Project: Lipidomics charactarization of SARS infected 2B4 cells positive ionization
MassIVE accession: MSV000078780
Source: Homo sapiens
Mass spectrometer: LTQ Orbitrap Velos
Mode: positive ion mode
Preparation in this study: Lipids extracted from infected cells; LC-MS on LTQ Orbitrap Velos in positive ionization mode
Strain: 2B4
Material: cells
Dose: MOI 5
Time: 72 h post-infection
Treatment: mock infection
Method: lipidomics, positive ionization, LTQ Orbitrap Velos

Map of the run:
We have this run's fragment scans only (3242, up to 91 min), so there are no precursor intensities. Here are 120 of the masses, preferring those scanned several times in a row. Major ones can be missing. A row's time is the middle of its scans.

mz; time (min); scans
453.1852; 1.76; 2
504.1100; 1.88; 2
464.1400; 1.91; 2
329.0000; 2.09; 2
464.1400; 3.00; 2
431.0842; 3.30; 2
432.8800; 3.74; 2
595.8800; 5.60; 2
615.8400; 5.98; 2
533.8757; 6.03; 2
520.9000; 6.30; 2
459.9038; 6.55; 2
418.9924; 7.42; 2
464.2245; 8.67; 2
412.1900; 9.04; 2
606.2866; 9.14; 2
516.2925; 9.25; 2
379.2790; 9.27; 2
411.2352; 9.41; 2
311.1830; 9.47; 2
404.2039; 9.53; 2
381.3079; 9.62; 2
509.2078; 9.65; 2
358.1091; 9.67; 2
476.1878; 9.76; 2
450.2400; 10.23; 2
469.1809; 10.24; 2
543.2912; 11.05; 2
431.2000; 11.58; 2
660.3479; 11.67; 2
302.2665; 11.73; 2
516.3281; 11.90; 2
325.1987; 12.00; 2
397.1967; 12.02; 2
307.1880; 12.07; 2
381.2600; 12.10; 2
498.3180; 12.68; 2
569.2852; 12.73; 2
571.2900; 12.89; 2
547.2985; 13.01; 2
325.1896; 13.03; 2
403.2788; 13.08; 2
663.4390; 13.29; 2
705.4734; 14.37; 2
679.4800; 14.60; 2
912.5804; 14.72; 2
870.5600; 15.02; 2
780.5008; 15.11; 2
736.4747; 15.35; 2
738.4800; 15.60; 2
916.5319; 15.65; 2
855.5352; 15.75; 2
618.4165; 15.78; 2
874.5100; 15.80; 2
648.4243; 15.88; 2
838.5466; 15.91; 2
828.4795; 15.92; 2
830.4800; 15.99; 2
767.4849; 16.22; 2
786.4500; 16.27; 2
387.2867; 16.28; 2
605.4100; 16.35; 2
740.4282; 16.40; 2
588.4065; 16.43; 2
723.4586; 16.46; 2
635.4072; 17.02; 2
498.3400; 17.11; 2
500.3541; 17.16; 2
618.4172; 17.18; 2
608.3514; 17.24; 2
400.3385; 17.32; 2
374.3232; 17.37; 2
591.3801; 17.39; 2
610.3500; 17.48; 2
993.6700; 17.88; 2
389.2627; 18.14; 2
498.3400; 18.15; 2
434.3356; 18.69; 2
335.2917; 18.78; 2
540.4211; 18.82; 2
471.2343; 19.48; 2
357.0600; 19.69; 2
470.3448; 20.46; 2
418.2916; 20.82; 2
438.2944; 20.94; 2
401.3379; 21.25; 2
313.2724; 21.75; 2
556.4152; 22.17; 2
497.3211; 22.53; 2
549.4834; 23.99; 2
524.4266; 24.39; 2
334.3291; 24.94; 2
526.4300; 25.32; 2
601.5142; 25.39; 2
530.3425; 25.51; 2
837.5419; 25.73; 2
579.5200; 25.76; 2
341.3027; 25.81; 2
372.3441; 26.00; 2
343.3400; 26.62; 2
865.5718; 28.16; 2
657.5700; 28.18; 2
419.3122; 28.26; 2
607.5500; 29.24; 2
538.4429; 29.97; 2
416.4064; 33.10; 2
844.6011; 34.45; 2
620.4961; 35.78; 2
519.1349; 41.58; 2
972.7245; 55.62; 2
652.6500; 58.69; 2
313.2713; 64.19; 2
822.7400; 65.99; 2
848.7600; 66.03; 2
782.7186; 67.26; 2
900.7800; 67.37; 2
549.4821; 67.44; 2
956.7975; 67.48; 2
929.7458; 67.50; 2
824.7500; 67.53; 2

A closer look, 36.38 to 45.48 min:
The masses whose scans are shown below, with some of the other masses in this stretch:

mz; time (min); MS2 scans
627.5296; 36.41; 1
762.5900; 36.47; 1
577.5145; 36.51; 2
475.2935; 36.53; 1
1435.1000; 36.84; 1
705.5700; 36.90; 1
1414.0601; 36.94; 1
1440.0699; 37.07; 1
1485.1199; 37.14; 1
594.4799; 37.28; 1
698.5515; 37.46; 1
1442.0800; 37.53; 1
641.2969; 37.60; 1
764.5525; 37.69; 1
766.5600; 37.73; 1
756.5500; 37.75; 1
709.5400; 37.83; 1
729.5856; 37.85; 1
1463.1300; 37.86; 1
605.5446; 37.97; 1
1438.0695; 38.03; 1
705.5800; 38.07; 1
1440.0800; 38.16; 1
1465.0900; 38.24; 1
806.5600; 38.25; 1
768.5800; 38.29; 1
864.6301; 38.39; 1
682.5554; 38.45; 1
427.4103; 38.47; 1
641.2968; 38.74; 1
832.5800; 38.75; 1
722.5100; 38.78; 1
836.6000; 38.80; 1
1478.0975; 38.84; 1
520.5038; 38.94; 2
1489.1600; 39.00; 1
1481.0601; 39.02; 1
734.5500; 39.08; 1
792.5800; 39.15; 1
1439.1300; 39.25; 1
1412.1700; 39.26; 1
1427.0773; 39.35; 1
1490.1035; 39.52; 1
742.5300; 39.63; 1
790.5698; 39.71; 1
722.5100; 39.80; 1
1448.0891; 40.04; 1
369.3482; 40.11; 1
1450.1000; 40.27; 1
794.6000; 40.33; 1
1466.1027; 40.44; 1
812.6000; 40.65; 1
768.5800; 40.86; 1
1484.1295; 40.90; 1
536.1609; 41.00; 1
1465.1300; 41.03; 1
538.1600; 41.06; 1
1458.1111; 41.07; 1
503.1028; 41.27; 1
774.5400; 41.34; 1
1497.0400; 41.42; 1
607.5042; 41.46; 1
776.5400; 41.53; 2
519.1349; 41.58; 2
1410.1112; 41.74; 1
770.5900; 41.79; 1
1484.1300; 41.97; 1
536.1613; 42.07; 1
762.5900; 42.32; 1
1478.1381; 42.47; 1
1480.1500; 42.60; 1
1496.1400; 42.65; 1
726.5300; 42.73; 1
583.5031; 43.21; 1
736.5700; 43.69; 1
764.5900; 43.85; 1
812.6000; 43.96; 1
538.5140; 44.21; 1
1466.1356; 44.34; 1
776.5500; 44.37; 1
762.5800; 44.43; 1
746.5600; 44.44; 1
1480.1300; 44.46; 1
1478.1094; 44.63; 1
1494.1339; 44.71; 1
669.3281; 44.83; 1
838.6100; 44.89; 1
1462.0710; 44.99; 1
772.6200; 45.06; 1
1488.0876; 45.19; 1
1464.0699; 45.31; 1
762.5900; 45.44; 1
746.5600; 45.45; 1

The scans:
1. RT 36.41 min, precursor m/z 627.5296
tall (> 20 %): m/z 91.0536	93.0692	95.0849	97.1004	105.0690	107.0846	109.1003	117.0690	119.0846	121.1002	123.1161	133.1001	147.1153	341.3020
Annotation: Ion C41H71O4+, likely [M+H-H2O]+ of C41H72O5; structure open. Likely class: Glycerolipids.
Peak assignments:
341.3020 C21H41O3+
147.1153 C11H15+
133.1001 C10H13+
123.1161 C9H15+
121.1002 C9H13+
119.0846 C9H11+
117.0690 C9H9+
109.1003 C8H13+
107.0846 C8H11+
105.0690 C8H9+
97.1004 C7H13+
95.0849 C7H11+
93.0692 C7H9+
91.0536 C7H7+

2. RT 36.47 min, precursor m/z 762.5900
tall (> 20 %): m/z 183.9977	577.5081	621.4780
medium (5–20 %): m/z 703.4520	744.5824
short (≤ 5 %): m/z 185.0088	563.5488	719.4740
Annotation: Best ion formula, uncertain: C42H85NO8P+. This scan alone may not settle the call.

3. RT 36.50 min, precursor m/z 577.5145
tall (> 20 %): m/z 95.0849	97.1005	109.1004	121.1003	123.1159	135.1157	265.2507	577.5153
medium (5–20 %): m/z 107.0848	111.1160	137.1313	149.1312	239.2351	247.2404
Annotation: Ion formula C37H69O4+; adduct and structure open.
Peak assignments:
577.5153 C37H69O4+ (precursor)
265.2507 C18H33O+
247.2404 C18H31+
239.2351 C16H31O+
149.1312 C11H17+
137.1313 C10H17+
135.1157 C10H15+
123.1159 C9H15+
121.1003 C9H13+
111.1160 C8H15+
109.1004 C8H13+
107.0848 C8H11+
97.1005 C7H13+
95.0849 C7H11+

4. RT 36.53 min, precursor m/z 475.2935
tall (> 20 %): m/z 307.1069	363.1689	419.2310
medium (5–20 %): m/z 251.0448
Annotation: Ion C28H44O4P+, likely [M+H]+ of C28H43O4P; structure open.
Candidates for C28H43O4P [M+H]+, with the chance of each:
bis(2,4-ditert-butylphenyl) hydrogen phosphate, CC(C)(C)c1ccc(OP(=O)(O)Oc2ccc(C(C)(C)C)cc2C(C)(C)C)c(C(C)(C)C)c1 (0.36)
not listed (0.64)
Peak assignments:
419.2310 C24H36O4P+ (loss of C4H8)
363.1689 C20H28O4P+
307.1069 C16H20O4P+
251.0448 C12H12O4P+

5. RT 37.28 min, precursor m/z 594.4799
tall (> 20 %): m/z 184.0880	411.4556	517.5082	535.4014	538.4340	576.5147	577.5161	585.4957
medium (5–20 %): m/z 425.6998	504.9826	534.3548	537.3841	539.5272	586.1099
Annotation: Best ion formula, uncertain: C32H69NO6P+. This scan alone may not settle the call.

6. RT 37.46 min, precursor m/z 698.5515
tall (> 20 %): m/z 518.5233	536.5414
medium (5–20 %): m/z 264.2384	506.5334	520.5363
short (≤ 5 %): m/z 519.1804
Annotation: Likely the lipid HexCer 34:2;O2 (C40H75NO8, [M+H]+). This scan alone may not settle the call.
Peak assignments:
518.5233 C35H68NO+

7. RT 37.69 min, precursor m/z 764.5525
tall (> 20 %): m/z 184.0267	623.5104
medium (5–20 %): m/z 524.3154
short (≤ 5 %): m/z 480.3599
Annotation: Best ion formula, uncertain: C44H79NO7P+. This scan alone may not settle the call.
Peak assignments:
623.5104 C38H72O4P+
184.0267 C8H9O3P+•

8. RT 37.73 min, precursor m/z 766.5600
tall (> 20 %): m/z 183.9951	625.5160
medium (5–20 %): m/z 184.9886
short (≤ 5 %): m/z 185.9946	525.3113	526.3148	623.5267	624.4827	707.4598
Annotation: Best ion formula, uncertain: C44H79NO7P+. What was isolated is the M+2 isotope of that ion.

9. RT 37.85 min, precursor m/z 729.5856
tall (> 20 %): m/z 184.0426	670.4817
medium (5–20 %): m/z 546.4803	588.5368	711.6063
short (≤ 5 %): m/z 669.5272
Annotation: Ion C41H82N2O6P+, likely [M+H]+ of C41H81N2O6P; structure open. This scan alone may not settle the call.
Peak assignments:
669.5272 C38H74N2O5P+ (loss of C3H8O)

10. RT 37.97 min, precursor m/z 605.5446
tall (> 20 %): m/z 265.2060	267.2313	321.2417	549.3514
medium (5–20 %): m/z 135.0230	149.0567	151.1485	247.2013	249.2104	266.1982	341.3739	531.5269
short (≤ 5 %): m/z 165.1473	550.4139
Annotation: Best ion formula, uncertain: C39H73O4+. This scan alone may not settle the call.

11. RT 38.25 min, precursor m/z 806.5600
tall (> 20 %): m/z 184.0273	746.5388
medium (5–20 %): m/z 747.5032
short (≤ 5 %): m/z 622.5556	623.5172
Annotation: Ion C46H81NO8P+, likely [M+H]+ of C46H80NO8P; structure open. Likely class: Glycerophospholipids.
Peak assignments:
746.5388 C44H77NO6P+ (loss of C2H4O2)
184.0273 C8H9O3P+•

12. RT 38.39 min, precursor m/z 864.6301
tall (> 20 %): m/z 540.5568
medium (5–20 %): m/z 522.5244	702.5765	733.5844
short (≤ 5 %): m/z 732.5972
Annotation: Ion C46H90NO13+, likely [M+H]+ of C46H89NO13; structure open. This scan alone may not settle the call.
Peak assignments:
733.5844 C44H79NO7+•
702.5765 C44H78O6+•
540.5568 C39H72+•

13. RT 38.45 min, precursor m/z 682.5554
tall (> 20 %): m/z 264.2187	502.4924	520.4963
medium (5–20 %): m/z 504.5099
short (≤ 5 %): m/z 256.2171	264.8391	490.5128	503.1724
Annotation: A weak lead: HexCer 34:1;O2, C40H77NO8, [M+H-H2O]+. This scan alone may not settle the call.
Peak assignments:
520.4963 C38H64+•
504.5099 C34H66NO+
502.4924 C34H64NO+

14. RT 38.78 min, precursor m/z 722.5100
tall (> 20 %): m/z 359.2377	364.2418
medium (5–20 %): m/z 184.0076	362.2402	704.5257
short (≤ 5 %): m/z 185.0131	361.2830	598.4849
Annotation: Ion formula C41H73NO7P+; adduct and structure open. This scan alone may not settle the call.

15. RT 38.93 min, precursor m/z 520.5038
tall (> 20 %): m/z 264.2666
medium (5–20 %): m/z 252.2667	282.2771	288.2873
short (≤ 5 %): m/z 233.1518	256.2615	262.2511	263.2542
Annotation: ceramide; Cer 18:1;O2/16:0; C34H67NO3; [M+H-H2O]+.
Peak assignments:
288.2873 C17H38NO2+
282.2771 C18H36NO+
264.2666 C18H34N+
252.2667 C17H34N+

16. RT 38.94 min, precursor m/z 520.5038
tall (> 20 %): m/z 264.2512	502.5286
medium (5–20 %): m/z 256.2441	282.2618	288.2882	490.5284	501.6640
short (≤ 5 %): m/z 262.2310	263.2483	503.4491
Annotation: Ion formula C34H66NO2+; adduct and structure open. This scan alone may not settle the call. Some main peaks are unassigned, so the spectrum may be mixed.

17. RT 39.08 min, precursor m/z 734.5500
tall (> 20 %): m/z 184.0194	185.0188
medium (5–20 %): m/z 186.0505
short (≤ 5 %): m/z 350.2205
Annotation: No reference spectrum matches. Tentative formulas, best first: C41H77NNaO8+, score 0.15.

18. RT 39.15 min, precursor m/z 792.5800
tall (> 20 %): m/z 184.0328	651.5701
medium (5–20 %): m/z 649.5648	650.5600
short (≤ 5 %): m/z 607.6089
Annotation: Best ion formula, uncertain: C46H83NO7P+. This scan alone may not settle the call.
Peak assignments:
651.5701 C44H75O3+
650.5600 C40H77NO3P+
649.5648 C41H78O3P+

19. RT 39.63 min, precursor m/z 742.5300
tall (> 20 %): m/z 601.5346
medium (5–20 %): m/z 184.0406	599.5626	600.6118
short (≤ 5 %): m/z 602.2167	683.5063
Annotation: Best ion formula, uncertain: C39H78NNaO8P+. This scan alone may not settle the call.

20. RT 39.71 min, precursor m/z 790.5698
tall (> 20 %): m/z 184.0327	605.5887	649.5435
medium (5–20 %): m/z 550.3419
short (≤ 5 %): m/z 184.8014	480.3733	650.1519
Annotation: Best ion formula, uncertain: C46H81NO7P+. This scan alone may not settle the call.

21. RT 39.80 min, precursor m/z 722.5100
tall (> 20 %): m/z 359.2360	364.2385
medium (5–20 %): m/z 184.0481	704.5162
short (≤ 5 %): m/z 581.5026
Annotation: Ion C41H73NO7P+, likely [M+H]+ of C41H72NO7P; structure open. Likely class: Glycerophospholipids. This scan alone may not settle the call.
Peak assignments:
359.2360 C26H31O+

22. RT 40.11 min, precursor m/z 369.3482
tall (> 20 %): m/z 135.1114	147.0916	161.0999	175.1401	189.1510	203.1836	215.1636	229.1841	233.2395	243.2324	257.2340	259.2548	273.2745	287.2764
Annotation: Best ion formula, uncertain: C27H45+. This scan alone may not settle the call. Some main peaks are unassigned, so the spectrum may be mixed.

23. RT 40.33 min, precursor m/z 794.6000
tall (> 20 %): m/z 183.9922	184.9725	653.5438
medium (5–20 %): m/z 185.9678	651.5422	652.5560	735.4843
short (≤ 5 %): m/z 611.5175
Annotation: Best ion formula, uncertain: C46H85NO7P+.

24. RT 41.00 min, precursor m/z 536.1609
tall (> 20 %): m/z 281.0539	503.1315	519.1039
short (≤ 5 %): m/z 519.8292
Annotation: Reads as siloxane background ion. This scan alone may not settle the call.

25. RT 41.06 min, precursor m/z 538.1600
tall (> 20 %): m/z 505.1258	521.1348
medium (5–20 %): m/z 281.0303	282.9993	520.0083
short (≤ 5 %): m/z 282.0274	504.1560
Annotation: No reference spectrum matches. Tentative formulas, best first: C35H24NO5+, score 0.31; C21H27F3N3O10+, score 0.15; C27H28N3O7S+, score 0.15. Losses from the precursor: NH3 to 521.1348.

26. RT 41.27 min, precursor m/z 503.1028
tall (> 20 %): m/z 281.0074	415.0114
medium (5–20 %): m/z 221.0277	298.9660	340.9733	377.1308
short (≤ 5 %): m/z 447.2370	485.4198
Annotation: Reads as siloxane background ion. This scan alone may not settle the call.

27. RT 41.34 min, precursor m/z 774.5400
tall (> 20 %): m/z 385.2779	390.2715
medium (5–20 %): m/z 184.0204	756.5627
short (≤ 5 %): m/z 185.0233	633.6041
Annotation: Best ion formula, uncertain: C45H77NO7P+. This scan alone may not settle the call.
Peak assignments:
390.2715 C24H38O4+•

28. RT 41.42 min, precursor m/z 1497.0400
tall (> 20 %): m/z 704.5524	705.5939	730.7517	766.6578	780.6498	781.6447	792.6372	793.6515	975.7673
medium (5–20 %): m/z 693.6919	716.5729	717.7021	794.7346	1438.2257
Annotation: Best ion formula, uncertain: C83H152NO17P2+. This scan alone may not settle the call. Some main peaks are unassigned, so the spectrum may be mixed.

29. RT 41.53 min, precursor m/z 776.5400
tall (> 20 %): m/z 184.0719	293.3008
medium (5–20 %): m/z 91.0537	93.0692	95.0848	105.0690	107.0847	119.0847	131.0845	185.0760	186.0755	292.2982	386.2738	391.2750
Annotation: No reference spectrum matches. No formula scored well. By mass alone: 131.0845 C10H11+, 119.0847 C9H11+, 107.0847 C8H11+, 105.0690 C8H9+, 95.0848 C7H11+, 93.0692 C7H9+, 91.0537 C7H7+.

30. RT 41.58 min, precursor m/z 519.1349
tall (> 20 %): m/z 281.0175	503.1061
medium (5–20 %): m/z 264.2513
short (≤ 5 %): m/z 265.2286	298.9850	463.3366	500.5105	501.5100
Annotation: Reads as siloxane background ion. This scan alone may not settle the call.

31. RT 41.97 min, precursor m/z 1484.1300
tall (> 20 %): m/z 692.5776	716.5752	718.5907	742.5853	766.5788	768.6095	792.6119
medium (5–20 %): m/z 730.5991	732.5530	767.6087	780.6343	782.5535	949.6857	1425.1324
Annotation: Best ion formula, uncertain: C84H161N2O14P2+. Another ion of the same compound would help confirm this. Some main peaks are unassigned, so the spectrum may be mixed.

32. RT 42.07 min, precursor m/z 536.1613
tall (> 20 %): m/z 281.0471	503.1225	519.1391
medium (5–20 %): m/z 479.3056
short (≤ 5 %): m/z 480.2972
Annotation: Reads as siloxane background ion. This scan alone may not settle the call.

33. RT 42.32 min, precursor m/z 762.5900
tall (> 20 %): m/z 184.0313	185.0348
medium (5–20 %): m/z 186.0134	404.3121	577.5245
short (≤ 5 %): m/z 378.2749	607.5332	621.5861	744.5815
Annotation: Best ion formula, uncertain: C42H85NO8P+. This scan alone may not settle the call.

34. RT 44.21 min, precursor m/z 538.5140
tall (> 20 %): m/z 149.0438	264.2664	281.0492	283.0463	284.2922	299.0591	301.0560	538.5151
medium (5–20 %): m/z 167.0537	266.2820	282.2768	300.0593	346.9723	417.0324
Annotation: Level 3: Cer 18:1;O2/16:0 | C34H67NO3 | [M+H]+.
Peak assignments:
538.5151 C34H68NO3+ (precursor)
284.2922 C18H38NO+
282.2768 C18H36NO+
266.2820 C18H36N+
264.2664 C18H34N+

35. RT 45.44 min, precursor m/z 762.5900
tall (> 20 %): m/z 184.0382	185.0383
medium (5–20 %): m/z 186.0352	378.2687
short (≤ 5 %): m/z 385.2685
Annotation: A weak lead: PC 34:0, C42H84NO8P, [M+H]+. This scan alone may not settle the call.
Peak assignments:
184.0382 C11H6NO2+

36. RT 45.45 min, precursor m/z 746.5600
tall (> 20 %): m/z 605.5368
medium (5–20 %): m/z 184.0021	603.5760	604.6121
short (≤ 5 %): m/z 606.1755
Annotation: Best ion formula, uncertain: C41H81NO8P+.

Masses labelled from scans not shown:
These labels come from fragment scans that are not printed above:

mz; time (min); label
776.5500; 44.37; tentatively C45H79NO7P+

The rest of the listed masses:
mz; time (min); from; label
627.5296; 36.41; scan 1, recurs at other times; probably C41H72O5 [M+H-H2O]+ (perhaps background, or a peak's tail)
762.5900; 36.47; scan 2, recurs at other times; tentatively C42H85NO8P+ (perhaps background, or a peak's tail)
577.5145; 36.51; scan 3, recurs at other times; C37H69O4+ (perhaps background, or a peak's tail)
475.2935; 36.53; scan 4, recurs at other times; probably C28H43O4P [M+H]+ (perhaps background, or a peak's tail)
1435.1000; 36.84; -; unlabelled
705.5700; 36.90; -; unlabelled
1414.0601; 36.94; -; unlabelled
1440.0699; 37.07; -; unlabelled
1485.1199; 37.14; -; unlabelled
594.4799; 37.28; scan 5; tentatively C32H69NO6P+
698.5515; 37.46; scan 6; likely HexCer 34:2;O2, C40H75NO8 [M+H]+
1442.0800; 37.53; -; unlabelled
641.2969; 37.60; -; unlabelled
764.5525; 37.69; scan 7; tentatively C44H79NO7P+
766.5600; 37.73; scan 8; perhaps an isotope peak of C44H79NO7P+
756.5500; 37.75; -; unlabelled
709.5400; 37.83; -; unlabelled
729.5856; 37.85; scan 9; probably C41H81N2O6P [M+H]+
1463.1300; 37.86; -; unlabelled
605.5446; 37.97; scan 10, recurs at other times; tentatively C39H73O4+ (perhaps background, or a peak's tail)
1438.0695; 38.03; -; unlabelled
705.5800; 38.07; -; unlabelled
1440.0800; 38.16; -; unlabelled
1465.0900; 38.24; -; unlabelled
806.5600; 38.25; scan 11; probably C46H80NO8P [M+H]+
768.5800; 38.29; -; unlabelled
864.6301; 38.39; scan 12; probably C46H89NO13 [M+H]+
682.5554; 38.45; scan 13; tentatively HexCer 34:1;O2, C40H77NO8 [M+H-H2O]+
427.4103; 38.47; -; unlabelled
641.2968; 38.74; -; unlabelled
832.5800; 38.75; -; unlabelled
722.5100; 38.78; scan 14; probably C41H73NO7P+
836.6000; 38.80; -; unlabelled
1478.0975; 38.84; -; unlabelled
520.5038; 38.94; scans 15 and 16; Cer 18:1;O2/16:0, C34H67NO3 [M+H-H2O]+
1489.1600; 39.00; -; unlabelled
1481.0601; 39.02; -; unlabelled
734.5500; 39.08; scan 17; unlabelled
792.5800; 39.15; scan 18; tentatively C46H83NO7P+
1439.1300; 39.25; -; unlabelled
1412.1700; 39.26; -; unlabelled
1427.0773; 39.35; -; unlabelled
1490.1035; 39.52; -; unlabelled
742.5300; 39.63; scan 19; tentatively C39H78NNaO8P+
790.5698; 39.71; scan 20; tentatively C46H81NO7P+
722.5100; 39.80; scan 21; probably C41H72NO7P [M+H]+
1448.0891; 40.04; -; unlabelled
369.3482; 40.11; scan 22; tentatively C27H45+ (the spectrum may be mixed)
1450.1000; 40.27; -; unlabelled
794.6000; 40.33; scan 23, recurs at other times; tentatively C46H85NO7P+ (perhaps background, or a peak's tail)
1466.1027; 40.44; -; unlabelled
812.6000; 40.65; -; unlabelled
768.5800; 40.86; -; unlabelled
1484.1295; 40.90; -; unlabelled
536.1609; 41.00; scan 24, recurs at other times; probably a siloxane background ion (perhaps background, or a peak's tail)
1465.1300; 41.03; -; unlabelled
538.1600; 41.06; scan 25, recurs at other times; unlabelled (perhaps background, or a peak's tail)
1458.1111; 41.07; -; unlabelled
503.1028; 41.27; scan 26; probably a siloxane background ion
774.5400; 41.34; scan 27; tentatively C45H77NO7P+
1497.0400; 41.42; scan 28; tentatively C83H152NO17P2+ (the spectrum may be mixed)
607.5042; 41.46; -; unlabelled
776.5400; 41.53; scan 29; unlabelled
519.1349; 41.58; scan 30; probably a siloxane background ion
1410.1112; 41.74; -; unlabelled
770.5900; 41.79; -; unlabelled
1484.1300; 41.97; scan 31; tentatively C84H161N2O14P2+ (the spectrum may be mixed)
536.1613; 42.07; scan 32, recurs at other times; probably a siloxane background ion (perhaps background, or a peak's tail)
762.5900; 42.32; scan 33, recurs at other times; tentatively C42H85NO8P+ (perhaps background, or a peak's tail)
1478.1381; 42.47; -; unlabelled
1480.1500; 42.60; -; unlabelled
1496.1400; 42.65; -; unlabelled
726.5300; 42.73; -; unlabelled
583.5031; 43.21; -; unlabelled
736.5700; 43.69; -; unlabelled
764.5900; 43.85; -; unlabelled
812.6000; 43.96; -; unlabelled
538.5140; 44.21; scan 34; Cer 18:1;O2/16:0, C34H67NO3 [M+H]+
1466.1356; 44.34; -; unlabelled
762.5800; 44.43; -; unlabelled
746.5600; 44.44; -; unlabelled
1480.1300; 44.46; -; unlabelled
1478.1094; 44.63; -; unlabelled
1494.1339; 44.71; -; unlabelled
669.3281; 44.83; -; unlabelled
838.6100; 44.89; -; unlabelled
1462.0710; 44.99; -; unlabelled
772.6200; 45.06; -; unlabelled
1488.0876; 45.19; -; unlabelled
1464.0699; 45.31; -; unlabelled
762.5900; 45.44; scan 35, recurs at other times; tentatively PC 34:0, C42H84NO8P [M+H]+ (perhaps background, or a peak's tail)
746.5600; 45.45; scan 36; tentatively C41H81NO8P+